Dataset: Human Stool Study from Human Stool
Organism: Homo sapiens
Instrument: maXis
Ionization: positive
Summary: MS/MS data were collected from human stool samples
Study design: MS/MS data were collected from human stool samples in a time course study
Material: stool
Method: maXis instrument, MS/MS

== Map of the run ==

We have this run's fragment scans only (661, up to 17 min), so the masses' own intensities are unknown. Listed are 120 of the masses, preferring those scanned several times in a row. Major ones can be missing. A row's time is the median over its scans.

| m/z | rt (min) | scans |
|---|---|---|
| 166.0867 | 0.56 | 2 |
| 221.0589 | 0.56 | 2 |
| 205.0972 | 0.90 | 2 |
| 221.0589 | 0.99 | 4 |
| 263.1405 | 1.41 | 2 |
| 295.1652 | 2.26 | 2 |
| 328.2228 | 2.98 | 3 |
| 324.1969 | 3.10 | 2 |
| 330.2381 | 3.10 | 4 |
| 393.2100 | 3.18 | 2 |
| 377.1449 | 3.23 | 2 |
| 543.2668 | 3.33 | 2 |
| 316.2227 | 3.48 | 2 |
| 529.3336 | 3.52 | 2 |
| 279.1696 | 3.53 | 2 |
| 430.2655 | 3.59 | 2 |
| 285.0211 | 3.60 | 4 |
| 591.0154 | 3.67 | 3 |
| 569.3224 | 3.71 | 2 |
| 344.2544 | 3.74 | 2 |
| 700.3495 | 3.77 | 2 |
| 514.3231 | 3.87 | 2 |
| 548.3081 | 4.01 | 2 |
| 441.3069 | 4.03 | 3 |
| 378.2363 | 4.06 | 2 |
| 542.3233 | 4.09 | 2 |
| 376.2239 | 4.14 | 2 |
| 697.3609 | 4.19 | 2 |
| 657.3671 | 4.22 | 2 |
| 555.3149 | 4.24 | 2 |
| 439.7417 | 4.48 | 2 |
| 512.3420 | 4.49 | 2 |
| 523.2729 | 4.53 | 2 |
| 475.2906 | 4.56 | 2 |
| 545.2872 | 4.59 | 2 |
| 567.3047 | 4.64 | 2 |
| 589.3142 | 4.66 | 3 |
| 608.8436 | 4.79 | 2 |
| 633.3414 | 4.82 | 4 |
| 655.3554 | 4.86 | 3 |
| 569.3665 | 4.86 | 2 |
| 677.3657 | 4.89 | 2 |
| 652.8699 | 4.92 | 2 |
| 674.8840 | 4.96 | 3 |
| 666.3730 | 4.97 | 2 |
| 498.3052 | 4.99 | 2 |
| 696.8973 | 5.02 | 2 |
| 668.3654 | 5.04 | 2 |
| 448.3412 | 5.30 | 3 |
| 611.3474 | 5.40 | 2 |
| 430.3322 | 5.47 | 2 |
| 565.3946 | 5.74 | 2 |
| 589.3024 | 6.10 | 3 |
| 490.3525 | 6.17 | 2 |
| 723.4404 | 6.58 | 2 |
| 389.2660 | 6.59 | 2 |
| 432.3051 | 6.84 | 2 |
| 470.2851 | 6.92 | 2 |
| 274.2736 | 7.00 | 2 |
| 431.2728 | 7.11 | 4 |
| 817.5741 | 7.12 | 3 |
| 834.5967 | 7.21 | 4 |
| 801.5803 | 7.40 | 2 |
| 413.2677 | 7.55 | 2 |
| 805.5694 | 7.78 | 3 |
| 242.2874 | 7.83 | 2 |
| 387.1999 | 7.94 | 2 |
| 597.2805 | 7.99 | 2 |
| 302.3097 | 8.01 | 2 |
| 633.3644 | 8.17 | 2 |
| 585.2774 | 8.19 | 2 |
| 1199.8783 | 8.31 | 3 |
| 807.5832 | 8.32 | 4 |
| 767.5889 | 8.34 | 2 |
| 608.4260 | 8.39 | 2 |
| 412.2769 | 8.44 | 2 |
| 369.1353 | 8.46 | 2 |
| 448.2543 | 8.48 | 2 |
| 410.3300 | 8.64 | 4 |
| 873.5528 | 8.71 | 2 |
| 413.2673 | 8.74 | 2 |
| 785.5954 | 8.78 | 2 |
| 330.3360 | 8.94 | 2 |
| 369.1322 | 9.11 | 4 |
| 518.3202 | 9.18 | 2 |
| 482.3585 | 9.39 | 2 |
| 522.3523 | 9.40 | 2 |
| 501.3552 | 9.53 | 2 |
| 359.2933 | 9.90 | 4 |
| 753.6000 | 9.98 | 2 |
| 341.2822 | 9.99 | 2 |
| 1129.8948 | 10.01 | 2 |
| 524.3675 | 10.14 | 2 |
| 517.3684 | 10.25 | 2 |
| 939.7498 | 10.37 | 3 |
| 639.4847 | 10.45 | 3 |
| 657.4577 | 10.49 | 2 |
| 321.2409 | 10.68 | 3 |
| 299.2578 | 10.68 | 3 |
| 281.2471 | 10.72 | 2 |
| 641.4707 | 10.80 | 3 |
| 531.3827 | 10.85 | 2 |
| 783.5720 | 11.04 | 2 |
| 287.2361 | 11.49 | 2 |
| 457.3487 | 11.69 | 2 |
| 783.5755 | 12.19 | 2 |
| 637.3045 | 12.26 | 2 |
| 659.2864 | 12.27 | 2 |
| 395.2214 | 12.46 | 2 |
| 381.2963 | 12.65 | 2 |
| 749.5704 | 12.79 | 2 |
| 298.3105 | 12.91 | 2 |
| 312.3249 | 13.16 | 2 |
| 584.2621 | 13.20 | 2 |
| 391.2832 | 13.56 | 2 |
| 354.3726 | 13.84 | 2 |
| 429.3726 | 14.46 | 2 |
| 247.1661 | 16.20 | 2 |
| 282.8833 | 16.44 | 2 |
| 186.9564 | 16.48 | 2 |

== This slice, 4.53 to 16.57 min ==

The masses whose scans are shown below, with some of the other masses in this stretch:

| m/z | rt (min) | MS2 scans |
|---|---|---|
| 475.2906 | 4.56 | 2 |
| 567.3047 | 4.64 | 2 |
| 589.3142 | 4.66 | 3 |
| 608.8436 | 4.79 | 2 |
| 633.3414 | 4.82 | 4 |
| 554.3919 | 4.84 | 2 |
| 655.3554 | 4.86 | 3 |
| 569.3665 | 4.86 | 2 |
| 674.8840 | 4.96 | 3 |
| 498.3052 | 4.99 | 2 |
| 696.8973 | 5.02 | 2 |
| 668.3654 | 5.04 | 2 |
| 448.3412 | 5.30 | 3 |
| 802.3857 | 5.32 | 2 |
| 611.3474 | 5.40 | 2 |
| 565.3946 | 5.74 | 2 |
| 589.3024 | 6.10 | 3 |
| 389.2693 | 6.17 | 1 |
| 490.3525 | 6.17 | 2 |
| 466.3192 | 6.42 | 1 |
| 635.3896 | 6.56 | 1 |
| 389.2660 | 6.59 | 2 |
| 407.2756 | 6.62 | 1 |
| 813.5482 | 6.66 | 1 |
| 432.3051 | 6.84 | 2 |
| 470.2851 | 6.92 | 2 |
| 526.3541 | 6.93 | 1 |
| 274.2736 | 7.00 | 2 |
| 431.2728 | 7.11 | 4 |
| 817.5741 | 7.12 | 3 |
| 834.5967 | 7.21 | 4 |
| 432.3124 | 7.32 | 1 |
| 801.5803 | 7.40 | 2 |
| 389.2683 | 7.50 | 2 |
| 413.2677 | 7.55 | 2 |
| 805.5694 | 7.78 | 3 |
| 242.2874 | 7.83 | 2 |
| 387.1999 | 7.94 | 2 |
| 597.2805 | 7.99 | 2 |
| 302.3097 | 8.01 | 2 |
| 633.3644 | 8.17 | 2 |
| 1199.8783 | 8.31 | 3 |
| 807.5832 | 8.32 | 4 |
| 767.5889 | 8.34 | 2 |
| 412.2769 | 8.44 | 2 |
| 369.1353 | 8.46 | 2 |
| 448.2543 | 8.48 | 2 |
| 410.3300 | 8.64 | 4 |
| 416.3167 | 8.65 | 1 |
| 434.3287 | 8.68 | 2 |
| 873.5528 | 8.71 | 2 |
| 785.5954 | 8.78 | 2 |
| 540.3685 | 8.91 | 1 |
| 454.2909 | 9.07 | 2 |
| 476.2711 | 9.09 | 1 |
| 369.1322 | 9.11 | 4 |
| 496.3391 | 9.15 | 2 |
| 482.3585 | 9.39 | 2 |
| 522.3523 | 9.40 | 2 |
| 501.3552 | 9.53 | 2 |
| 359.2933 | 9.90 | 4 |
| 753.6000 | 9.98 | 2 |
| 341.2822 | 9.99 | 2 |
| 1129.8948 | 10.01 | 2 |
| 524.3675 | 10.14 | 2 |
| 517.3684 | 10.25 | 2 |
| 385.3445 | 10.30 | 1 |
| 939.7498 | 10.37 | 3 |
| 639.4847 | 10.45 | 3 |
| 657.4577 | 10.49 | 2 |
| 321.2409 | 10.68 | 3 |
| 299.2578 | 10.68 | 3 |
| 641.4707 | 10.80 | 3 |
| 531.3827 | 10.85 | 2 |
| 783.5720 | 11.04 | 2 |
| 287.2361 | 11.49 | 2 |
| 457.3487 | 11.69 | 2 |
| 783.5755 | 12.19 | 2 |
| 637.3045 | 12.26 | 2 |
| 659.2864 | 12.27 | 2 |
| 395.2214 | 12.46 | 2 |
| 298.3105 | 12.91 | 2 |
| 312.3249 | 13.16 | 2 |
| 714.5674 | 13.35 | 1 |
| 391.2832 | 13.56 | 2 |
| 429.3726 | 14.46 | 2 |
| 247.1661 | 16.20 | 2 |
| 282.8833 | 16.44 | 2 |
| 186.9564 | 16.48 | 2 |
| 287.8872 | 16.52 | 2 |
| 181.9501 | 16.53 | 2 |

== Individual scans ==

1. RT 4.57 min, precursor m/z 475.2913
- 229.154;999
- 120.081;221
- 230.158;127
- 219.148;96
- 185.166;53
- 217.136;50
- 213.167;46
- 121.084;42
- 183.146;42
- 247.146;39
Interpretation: Likely formula C25H38N4O5 ([M+H]+, ion C25H39N4O5+). Estimated probability 0.95.
Peak formulas, by exact mass:
  120.081: C8H10N+
  185.166: C10H21N2O+
  219.148: C13H19N2O+
  229.154: C11H21N2O3+
Candidates for C25H38N4O5 [M+H]+, with the chance of each:
  CCC(C)C(NC(=O)C1CCCN1C(=O)C(Cc1ccccc1)NC(=O)C(N)C(C)C)C(=O)O (in silico) 0.12
  CC(C)CC(NC(=O)C1CCCN1C(=O)C(Cc1ccccc1)NC(=O)C(N)C(C)C)C(=O)O (in silico) 0.05
  not listed 0.83

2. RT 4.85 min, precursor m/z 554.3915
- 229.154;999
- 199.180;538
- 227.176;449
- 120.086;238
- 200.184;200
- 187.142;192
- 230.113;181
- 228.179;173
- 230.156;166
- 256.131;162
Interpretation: Likely formula C28H51N5O6 ([M+H]+, ion C28H52N5O6+). Estimated probability 0.91. Class: Polypeptides. This scan alone may not settle the call.
Peak formulas, by exact mass:
  199.180: C11H23N2O+
  227.176: C12H23N2O2+
  229.154: C11H21N2O3+
  230.113: C9H16N3O4+

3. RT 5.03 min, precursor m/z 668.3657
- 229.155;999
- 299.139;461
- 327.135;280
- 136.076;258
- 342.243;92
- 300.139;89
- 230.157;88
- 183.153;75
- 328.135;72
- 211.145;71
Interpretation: Likely formula C35H49N5O8 ([M+H]+, ion C35H50N5O8+). Estimated probability 0.93. Class: Polypeptides.
Peak formulas, by exact mass:
  136.076: C8H10NO+
  211.145: C11H19N2O2+
  229.155: C11H21N2O3+
  299.139: C17H19N2O3+
  328.135: C22H18NO2+
  342.243: C22H32NO2+

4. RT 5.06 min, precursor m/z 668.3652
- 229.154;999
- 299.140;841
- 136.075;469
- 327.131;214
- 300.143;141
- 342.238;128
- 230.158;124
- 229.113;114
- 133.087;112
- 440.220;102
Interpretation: Tentative composition C35H50N5O8+. Estimated probability 0.52.
Peak formulas, by exact mass:
  136.075: C8H10NO+
  229.113: C5H17N4O6+
  229.154: C11H21N2O3+
  440.220: C24H30N3O5+

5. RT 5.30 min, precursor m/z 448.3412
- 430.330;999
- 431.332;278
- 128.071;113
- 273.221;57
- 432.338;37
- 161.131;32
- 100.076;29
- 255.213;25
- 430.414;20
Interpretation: The ion is C27H46NO4+. Estimated probability 1.00. Class: Steroids and steroid derivatives.
Peak formulas, by exact mass:
  128.071: C6H10NO2+
  273.221: C19H29O+
  430.330: C27H44NO3+ (loss of H2O)

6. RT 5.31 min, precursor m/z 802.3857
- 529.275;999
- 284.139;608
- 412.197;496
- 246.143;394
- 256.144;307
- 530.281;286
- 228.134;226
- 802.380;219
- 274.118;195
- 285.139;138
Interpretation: Likely formula C40H51N9O9 ([M+H]+, ion C40H52N9O9+). Estimated probability 0.91. Class: Carboxylic acids and derivatives.
Peak formulas, by exact mass:
  256.144: C15H18N3O+
  802.380: precursor
Candidates for C40H51N9O9 [M+H]+, with the chance of each:
  CC(C)C(NC(=O)C(CCC(N)=O)NC(=O)C(Cc1c[nH]c2ccccc12)NC(=O)C1CCCN1C(=O)C(Cc1c[nH]c2ccccc12)NC(=O)C(N)CO)C(=O)O (in silico) 0.18
  not listed 0.82

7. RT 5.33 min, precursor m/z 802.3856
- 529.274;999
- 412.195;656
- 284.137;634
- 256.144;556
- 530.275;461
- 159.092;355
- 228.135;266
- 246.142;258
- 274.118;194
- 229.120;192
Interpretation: Likely formula C40H51N9O9 ([M+H]+, ion C40H52N9O9+). Estimated probability 0.88. Class: Carboxylic acids and derivatives.
Peak formulas, by exact mass:
  159.092: C10H11N2+
  228.135: C10H18N3O3+
  256.144: C15H18N3O+
Candidates for C40H51N9O9 [M+H]+, with the chance of each:
  CC(C)C(NC(=O)C(CCC(N)=O)NC(=O)C(Cc1c[nH]c2ccccc12)NC(=O)C1CCCN1C(=O)C(Cc1c[nH]c2ccccc12)NC(=O)C(N)CO)C(=O)O (in silico) 0.18
  not listed 0.82

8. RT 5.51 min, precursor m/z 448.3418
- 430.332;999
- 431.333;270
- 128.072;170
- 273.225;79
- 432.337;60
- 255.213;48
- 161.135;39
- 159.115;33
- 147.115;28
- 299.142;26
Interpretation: The ion is C27H46NO4+. Estimated probability 1.00. Class: Steroids and steroid derivatives.
Peak formulas, by exact mass:
  128.072: C6H10NO2+
  255.213: C19H27+
  273.225: C19H29O+
  430.332: C27H44NO3+ (loss of H2O)

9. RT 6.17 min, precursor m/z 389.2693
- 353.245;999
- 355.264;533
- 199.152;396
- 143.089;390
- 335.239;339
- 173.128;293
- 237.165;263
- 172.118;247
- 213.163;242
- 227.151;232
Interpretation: The ion is C24H37O4+. Some main peaks are unassigned, so the spectrum may be mixed.

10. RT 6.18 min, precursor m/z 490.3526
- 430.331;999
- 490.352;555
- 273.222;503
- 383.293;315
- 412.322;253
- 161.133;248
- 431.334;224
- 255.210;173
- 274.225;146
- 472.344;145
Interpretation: Likely formula C29H47NO5 ([M+H]+, ion C29H48NO5+). Estimated probability 0.93. Class: Steroids and steroid derivatives.
Peak formulas, by exact mass:
  161.133: C12H17+
  255.210: C19H27+
  273.222: C19H29O+
  383.293: C26H39O2+
  412.322: C27H42NO2+ (loss of C2H6O3)
  430.331: C27H44NO3+ (loss of C2H4O2)
  472.344: C29H46NO4+ (loss of H2O)
  490.352: precursor
Candidates for C29H47NO5 [M+H]+, with the chance of each:
  CC(=O)OC1CC(CO)CNC12OC1CC3C4CCC5CC(O)CCC5(C)C4CCC3(C)C1C2C (in silico) 0.15
  CC(=O)OC1CCC2(C)C(CCC3C2CCC2(C)C3CC3OC4(NCC(CO)CC4O)C(C)C32)C1 (in silico) 0.03
  not listed 0.82

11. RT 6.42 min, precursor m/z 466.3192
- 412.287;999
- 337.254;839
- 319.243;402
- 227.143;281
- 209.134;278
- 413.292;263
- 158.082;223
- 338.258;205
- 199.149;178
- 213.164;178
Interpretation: Likely glycocholic acid, CC(CCC(=O)NCC(=O)O)C1CCC2C3C(O)CC4CC(O)CCC4(C)C3CC(O)C12C (C26H43NO6, [M+H]+). Estimated probability 0.89. Class: Steroids and steroid derivatives.
Peak formulas, by exact mass:
  158.082: C7H12NO3+ (*C(C)CCC(=O)NCC(=O)O)
  199.149: C15H19+
  209.134: C16H17+
  213.164: C16H21+
  227.143: C16H19O+
  319.243: C24H31+
  337.254: C24H33O+
  412.287: C26H38NO3+ (loss of 3 H2O)
Candidates for C26H43NO6 [M+H]+, with the chance of each:
  glycocholic acid, CC(CCC(=O)NCC(=O)O)C1CCC2C3C(O)CC4CC(O)CCC4(C)C3CC(O)C12C 0.89
  not listed 0.11

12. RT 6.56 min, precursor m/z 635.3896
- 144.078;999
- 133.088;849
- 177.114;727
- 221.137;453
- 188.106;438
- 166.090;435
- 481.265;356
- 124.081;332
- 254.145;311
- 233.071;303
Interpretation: Tentatively HO-PEG14-OH, OCCOCCOCCOCCOCCOCCOCCOCCOCCOCCOCCOCCOCCOCCO (C28H58O15, [M+H]+). Estimated probability 0.67.
Peak formulas, by exact mass:
  133.088: C6H13O3+
  177.114: C8H17O4+
  221.137: C10H21O5+
Candidates for C28H58O15 [M+H]+, with the chance of each:
  HO-PEG14-OH, OCCOCCOCCOCCOCCOCCOCCOCCOCCOCCOCCOCCOCCOCCO 0.67
  not listed 0.33

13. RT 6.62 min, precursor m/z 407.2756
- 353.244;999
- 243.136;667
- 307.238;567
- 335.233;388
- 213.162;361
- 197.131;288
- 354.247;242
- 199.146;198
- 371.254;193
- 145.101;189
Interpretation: Tentatively 3-alpha-7-beta-12-keto, CC(CCC(=O)O)C1CCC2C3C(O)CC4CC(O)CCC4(C)C3CC(=O)C12C (C24H38O5, [M+H]+). Some main peaks are unassigned, so the spectrum may be mixed.

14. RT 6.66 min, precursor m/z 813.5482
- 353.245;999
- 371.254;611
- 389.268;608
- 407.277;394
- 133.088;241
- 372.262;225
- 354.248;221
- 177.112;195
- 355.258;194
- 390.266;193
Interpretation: Elutes with scan 13, and the two masses fit one molecule, C24H38O5, as [M+H]+ there and [2M+H]+ here. So this ion is probably C48H77O10+.
Peak formulas, by exact mass:
  353.245: C24H33O2+
  389.268: C24H37O4+

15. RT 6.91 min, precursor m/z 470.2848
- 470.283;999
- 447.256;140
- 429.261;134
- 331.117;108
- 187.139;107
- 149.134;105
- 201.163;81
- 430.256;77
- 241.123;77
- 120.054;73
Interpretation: Tentative composition C26H41NNaO5+. Another ion of the same compound would help confirm this.

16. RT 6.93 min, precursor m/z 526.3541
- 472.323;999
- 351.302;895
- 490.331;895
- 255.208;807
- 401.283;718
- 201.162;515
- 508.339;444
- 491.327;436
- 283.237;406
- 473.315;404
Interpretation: Likely formula C29H51NO5S ([M+H]+, ion C29H52NO5S+). Estimated probability 0.94. Class: Steroids and steroid derivatives.
Peak formulas, by exact mass:
  201.162: C15H21+
  255.208: C19H27+
  351.302: C26H39+
  401.283: C26H41OS+
  472.323: C29H46NO2S+ (loss of 3 H2O)
  490.331: C29H48NO3S+ (loss of 2 H2O)

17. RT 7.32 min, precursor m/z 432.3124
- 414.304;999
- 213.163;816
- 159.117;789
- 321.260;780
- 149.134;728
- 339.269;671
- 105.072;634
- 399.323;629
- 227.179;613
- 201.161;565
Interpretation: [M+H-H2O]+ of C26H43NO5: Glycoursodeoxycholic acid, CC(CCC(=O)NCC(=O)O)C1CCC2C3C(O)CC4CC(O)CCC4(C)C3CCC12C, or an isomer much like it. Estimated probability 0.93. Class: Steroids and steroid derivatives.
Peak formulas, by exact mass:
  149.134: C11H17+
  159.117: C12H15+
  213.163: C16H21+
  227.179: C17H23+
  321.260: C24H33+
  339.269: C24H35O+ (loss of C2H7NO3)
  414.304: C26H40NO3+ (loss of H2O)
Candidates, with the chance of each:
  Glycoursodeoxycholic acid, CC(CCC(=O)NCC(=O)O)C1CCC2C3C(O)CC4CC(O)CCC4(C)C3CCC12C as [M+H-H2O]+ 0.20
  CC(CCC(=O)NCC(=O)O)C1CCC2C3CC=C4CC(O)CCC4(C)C3CCC12C as [M+H]+ 0.11
  Glycohyodeoxycholic acid, CC(CCC(=O)NCC(=O)O)C1CCC2C3CC(O)C4CC(O)CCC4(C)C3CCC12C as [M+H-H2O]+ 0.06
  CC(CCC(=O)NCOC=O)C1CCC2C3C(O)CC4CC(O)CCC4(C)C3CCC12C as [M+H-H2O]+ 0.04
  not listed 0.59

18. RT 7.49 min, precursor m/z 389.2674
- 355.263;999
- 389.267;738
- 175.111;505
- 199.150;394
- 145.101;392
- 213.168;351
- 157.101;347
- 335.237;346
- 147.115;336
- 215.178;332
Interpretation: The ion is C24H37O4+. Estimated probability 0.98. Class: Steroids and steroid derivatives.
Peak formulas, by exact mass:
  145.101: C11H13+
  147.115: C11H15+
  157.101: C12H13+
  175.111: C12H15O+
  199.150: C15H19+
  215.178: C16H23+
  335.237: C24H31O+ (loss of 3 H2O)
  389.267: precursor
Candidates, with the chance of each:
  3beta-Hydroxy-19-oxochol-5-en-24-oic Acid, CC(CCC(=O)O)C1CCC2C3CC=C4CC(O)CCC4(C=O)C3CCC12C as [M+H]+ 0.06
  CC(CCC(=O)O)C1CCC2C3C(O)C(=O)C4CC(O)CCC4(C)C3CCC12C as [M+H-H2O]+ 0.05
  3,6-Diketocholanic acid, CC(CCC(=O)O)C1CCC2C3CC(=O)C4CC(=O)CCC4(C)C3CCC12C as [M+H]+ 0.04
  not listed 0.85

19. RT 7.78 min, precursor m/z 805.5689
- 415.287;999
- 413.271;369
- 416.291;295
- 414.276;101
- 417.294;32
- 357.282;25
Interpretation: Tentative composition C48H78NaO8+. Estimated probability 0.64. Class: Steroids and steroid derivatives.
Peak formulas, by exact mass:
  413.271: C26H37O4+
Candidates for C48H78O8 [M+Na]+, with the chance of each:
  CC(CCC(=O)OC1CCC2(C)C(C1)CC(O)C1C2CC(O)C2(C)C(C(C)CCC(=O)O)CCC12)C1CCC2C3CCC4CC(O)CCC4(C)C3CC(O)C12C 0.13
  CC(CCC(=O)OC1CCC2(C)C(C1)CC(O)C1C2CC(O)C2(C)C(C(C)CCC(=O)O)CCC12)C1CCC2C3C(O)CC4CC(O)CCC4(C)C3CCC12C 0.11
  not listed 0.76

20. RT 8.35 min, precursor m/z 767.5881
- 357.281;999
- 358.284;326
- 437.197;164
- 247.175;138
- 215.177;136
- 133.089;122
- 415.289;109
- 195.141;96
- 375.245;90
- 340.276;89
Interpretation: Tentative composition C48H79O7+. Estimated probability 0.59. Class: Steroids and steroid derivatives.
Peak formulas, by exact mass:
  215.177: C16H23+
  357.281: C24H37O2+
  415.289: C26H39O4+

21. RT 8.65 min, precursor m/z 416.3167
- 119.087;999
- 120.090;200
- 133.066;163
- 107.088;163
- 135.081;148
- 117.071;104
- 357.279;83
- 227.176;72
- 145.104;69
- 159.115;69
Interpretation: Tentative composition C26H42NO3+. Estimated probability 0.66.
Peak formulas, by exact mass:
  117.071: C9H9+
  119.087: C9H11+
  133.066: C9H9O+
  135.081: C9H11O+
  159.115: C12H15+
  357.279: C24H37O2+ (loss of C2H5NO)

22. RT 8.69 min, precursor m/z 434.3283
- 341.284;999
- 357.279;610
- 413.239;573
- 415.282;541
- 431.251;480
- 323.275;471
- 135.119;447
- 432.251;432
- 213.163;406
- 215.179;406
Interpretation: Likely Glycolithocholic acid, CC(CCC(=O)NCC(=O)O)C1CCC2C3CCC4CC(O)CCC4(C)C3CCC12C or a close isomer (C26H43NO4, [M+H]+). Estimated probability 0.89. Class: Steroids and steroid derivatives.
Peak formulas, by exact mass:
  135.119: C10H15+
  213.163: C16H21+
  215.179: C16H23+
  323.275: C24H35+
  341.284: C24H37O+ (loss of C2H7NO3)
  357.279: C24H37O2+ (loss of C2H7NO2)
Candidates, with the chance of each:
  Glycolithocholic acid, CC(CCC(=O)NCC(=O)O)C1CCC2C3CCC4CC(O)CCC4(C)C3CCC12C as [M+H]+ 0.28
  CC(=O)OC1CCC2(C)C(=CCC3C2CCC2(C)C(C(C)CCC(=O)O)CCC32)C1 as [M+NH4]+ 0.07
  not listed 0.65

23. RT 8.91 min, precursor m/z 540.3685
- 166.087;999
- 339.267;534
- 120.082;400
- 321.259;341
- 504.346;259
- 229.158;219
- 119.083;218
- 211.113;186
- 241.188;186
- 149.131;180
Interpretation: Likely Phe-DCA, CC(CCC(=O)NC(Cc1ccccc1)C(=O)O)C1CCC2C3CCC4CC(O)CCC4(C)C3CC(O)C12C or a close isomer (C33H49NO5, [M+H]+). Estimated probability 0.84. Class: Steroids and steroid derivatives.
Peak formulas, by exact mass:
  120.082: C8H10N+
  149.131: C11H17+
  166.087: C9H12NO2+
  211.113: C15H15O+
  229.158: C16H21O+
  321.259: C24H33+
  339.267: C24H35O+
  504.346: C33H46NO3+ (loss of 2 H2O)
Candidates for C33H49NO5 [M+H]+, with the chance of each:
  Phe-DCA, CC(CCC(=O)NC(Cc1ccccc1)C(=O)O)C1CCC2C3CCC4CC(O)CCC4(C)C3CC(O)C12C 0.17
  CC(CCC(=O)NC(Cc1ccccc1)C(=O)O)C1CCC2C3C(O)CC4CCCCC4(C)C3CC(O)C12C (in silico) 0.08
  Phenylalanine conjugated chenodeoxycholic acid, CC(CCC(=O)NC(Cc1ccccc1)C(=O)O)C1CCC2C3C(O)CC4CC(O)CCC4(C)C3CCC12C 0.05
  not listed 0.70

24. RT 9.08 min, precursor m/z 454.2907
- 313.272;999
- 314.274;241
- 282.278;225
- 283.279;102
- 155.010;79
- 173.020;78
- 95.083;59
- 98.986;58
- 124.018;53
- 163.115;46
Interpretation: Probably LPE 16:0, C21H44NO7P, as [M+H]+. Estimated probability 0.80.
Peak formulas, by exact mass:
  155.010: C3H8O5P+
  173.020: C3H10O6P+
  282.278: C18H36NO+
  313.272: C19H37O3+

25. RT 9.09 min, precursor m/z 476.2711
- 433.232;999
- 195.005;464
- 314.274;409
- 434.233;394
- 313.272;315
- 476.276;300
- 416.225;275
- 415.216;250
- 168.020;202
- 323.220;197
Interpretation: Appears at about the same time as scan 24, and together they fit one molecule, C21H44NO7P, as [M+H]+ there and [M+Na]+ here. A weak lead: LPE 16:0, C21H44NO7P, [M+Na]+.

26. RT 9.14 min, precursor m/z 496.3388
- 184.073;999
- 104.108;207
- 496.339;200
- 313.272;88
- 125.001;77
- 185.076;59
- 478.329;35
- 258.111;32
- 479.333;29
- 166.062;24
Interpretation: The ion is C24H51NO7P+. Estimated probability 0.99. Class: Glycerophospholipids.
Peak formulas, by exact mass:
  104.108: C5H14NO+
  125.001: C2H6O4P+
  184.073: C5H15NO4P+
  313.272: C19H37O3+
  496.339: precursor

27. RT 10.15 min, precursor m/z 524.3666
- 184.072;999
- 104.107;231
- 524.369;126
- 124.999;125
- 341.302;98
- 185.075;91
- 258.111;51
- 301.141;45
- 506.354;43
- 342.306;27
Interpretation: The ion is C26H55NO7P+. Estimated probability 1.00. Class: Glycerophospholipids.
Peak formulas, by exact mass:
  104.107: C5H14NO+
  124.999: C2H6O4P+
  184.072: C5H15NO4P+
  301.141: C11H26O7P+
  341.302: C21H41O3+
  524.369: precursor

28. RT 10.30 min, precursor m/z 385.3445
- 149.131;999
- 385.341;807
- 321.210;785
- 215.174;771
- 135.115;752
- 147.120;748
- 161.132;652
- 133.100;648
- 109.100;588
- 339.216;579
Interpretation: Tentative composition C27H45O+. Some main peaks are unassigned, so the spectrum may be mixed.

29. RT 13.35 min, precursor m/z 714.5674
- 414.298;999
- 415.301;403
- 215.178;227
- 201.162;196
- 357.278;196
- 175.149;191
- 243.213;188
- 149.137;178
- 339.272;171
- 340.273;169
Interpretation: Tentative composition C44H76NO6+. Estimated probability 0.56.
Peak formulas, by exact mass:
  175.149: C13H19+
  201.162: C15H21+
  215.178: C16H23+
  243.213: C18H27+
  339.272: C24H35O+
  357.278: C24H37O2+
  414.298: C26H40NO3+

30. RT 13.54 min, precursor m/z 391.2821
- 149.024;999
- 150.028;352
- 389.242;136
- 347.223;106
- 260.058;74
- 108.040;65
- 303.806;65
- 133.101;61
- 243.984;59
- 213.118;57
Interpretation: The ion is C24H39O4+. Estimated probability 0.94. Class: Benzene and substituted derivatives.
Peak formulas, by exact mass:
  133.101: C10H13+
  149.024: C8H5O3+
  347.223: C21H31O4+ (loss of C3H8)

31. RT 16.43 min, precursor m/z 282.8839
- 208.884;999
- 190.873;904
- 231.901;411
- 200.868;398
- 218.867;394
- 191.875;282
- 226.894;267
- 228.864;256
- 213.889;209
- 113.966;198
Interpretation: Reads as inorganic or metal-containing ion. Estimated probability 0.80.

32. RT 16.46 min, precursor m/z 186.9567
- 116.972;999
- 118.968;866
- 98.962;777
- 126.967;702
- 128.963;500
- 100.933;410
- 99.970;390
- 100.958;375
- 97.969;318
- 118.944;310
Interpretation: Reads as inorganic or metal-containing ion. Estimated probability 0.80.

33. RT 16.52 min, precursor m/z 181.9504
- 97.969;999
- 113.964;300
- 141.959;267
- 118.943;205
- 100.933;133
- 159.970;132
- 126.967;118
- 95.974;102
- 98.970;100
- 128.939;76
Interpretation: Reads as inorganic or metal-containing ion. Estimated probability 0.80.

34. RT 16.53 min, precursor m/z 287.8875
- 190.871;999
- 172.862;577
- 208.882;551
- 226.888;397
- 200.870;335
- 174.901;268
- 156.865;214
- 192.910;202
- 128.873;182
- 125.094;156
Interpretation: Reads as inorganic or metal-containing ion. This scan alone may not settle the call. Estimated probability 0.72.

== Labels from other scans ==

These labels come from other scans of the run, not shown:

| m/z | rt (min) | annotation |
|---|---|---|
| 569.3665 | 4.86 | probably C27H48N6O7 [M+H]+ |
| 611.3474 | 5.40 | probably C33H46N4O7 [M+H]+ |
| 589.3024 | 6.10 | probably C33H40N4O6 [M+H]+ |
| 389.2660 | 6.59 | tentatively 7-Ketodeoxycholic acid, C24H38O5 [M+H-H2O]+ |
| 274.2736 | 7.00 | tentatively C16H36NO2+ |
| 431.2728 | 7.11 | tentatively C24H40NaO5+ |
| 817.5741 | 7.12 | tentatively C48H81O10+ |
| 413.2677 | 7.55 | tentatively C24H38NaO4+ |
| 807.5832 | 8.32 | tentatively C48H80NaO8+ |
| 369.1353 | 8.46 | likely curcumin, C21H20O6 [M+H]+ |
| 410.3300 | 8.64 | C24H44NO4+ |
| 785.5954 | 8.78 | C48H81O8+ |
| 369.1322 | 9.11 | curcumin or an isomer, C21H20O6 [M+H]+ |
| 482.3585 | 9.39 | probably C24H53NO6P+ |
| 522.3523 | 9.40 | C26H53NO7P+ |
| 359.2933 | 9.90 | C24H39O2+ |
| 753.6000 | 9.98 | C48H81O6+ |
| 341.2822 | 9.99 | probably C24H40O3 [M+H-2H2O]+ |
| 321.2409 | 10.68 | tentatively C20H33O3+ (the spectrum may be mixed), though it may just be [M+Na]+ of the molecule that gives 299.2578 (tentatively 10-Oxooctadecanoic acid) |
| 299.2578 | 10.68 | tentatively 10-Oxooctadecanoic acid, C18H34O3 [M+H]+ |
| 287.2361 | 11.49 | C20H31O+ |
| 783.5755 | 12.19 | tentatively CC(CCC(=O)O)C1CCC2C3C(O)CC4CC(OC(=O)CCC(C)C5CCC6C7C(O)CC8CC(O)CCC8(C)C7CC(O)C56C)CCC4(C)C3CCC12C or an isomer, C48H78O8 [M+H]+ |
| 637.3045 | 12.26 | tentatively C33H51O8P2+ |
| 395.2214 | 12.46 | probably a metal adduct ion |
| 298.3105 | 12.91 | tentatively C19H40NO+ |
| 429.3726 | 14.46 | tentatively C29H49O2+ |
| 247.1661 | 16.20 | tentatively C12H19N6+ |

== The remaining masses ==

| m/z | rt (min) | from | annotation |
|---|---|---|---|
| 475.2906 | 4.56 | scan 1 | probably C25H38N4O5 [M+H]+ |
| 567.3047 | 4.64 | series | probably an ethoxylated polymer, one of a series 44.026 Da apart in neutral mass |
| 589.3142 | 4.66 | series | probably an ethoxylated polymer, one of a series 44.026 Da apart in neutral mass |
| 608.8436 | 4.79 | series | probably an ethoxylated polymer, one of a series 44.026 Da apart in neutral mass |
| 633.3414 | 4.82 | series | probably an ethoxylated polymer, one of a series 44.026 Da apart in neutral mass |
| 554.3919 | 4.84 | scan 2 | probably C28H51N5O6 [M+H]+ |
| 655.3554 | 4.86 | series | probably an ethoxylated polymer, one of a series 44.026 Da apart in neutral mass |
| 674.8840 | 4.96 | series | probably an ethoxylated polymer, one of a series 44.026 Da apart in neutral mass |
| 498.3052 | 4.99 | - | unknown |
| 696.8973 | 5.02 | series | probably an ethoxylated polymer, one of a series 44.026 Da apart in neutral mass |
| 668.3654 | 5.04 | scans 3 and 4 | probably C35H49N5O8 [M+H]+ |
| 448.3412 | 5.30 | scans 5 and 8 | C27H46NO4+ |
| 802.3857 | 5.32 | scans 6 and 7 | probably C40H51N9O9 [M+H]+ |
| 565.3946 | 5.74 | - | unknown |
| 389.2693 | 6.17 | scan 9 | probably C24H37O4+ (the spectrum may be mixed) |
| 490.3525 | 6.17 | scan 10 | probably C29H47NO5 [M+H]+ |
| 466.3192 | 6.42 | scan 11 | likely glycocholic acid, C26H43NO6 [M+H]+ |
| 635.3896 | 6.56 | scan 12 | tentatively HO-PEG14-OH, C28H58O15 [M+H]+, usually a lab contaminant |
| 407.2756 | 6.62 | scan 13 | tentatively 3-alpha-7-beta-12-keto, C24H38O5 [M+H]+ (the spectrum may be mixed) |
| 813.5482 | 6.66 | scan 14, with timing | probably [2M+H]+ of the molecule that gives 407.2756 (tentatively 3-alpha-7-beta-12-keto) |
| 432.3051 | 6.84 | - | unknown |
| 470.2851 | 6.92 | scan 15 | tentatively C26H41NNaO5+ |
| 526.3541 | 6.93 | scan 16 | probably C29H51NO5S [M+H]+ |
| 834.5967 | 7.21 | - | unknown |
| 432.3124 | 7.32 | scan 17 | Glycoursodeoxycholic acid or an isomer, C26H43NO5 [M+H-H2O]+ |
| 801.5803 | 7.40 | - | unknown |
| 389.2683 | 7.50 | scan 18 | C24H37O4+ |
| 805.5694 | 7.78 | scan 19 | tentatively C48H78NaO8+ |
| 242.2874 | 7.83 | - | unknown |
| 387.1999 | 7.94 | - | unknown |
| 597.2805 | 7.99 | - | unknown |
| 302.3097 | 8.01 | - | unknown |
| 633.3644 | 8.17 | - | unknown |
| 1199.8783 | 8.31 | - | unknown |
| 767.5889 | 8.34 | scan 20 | tentatively C48H79O7+ |
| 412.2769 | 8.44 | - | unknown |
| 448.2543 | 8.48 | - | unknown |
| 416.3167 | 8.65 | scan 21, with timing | probably [M+H-H2O]+ of the molecule that gives 434.3287 (likely Glycolithocholic acid or an isomer) |
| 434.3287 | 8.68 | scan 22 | likely Glycolithocholic acid or an isomer, C26H43NO4 [M+H]+ |
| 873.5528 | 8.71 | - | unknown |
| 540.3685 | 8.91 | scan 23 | likely Phe-DCA or an isomer, C33H49NO5 [M+H]+ |
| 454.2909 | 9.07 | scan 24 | likely LPE 16:0, C21H44NO7P [M+H]+ |
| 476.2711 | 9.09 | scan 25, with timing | probably [M+Na]+ of the molecule that gives 454.2909 (likely LPE 16:0) |
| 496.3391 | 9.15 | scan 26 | C24H51NO7P+ |
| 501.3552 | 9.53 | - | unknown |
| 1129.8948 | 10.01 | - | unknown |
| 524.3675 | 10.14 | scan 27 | C26H55NO7P+ |
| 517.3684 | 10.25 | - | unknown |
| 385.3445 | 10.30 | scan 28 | tentatively C27H45O+ (the spectrum may be mixed) |
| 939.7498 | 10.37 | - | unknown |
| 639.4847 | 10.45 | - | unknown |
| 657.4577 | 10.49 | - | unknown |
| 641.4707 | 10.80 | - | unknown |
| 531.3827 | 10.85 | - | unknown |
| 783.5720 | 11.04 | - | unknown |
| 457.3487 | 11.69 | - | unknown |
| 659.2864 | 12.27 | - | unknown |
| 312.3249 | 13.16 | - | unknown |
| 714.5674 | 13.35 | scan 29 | tentatively C44H76NO6+ |
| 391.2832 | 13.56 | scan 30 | C24H39O4+ |
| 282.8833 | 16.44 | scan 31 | probably an inorganic or metal-containing ion |
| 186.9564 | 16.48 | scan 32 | probably an inorganic or metal-containing ion |
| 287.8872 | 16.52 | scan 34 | probably an inorganic or metal-containing ion |
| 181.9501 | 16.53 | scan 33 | probably an inorganic or metal-containing ion |

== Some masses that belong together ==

- At 6.62 min, 2 masses probably come from one molecule, tentatively 3-alpha-7-beta-12-keto (C24H38O5): 407.2756 [M+H]+ and 813.5482 [2M+H]+.
- At 8.68 min, 2 masses probably come from one molecule, likely Glycolithocholic acid or an isomer (C26H43NO4): 434.3287 [M+H]+ and 416.3167 [M+H-H2O]+.
- At 9.07 min, 2 masses probably come from one molecule, likely LPE 16:0 (C21H44NO7P): 454.2909 [M+H]+ and 476.2711 [M+Na]+.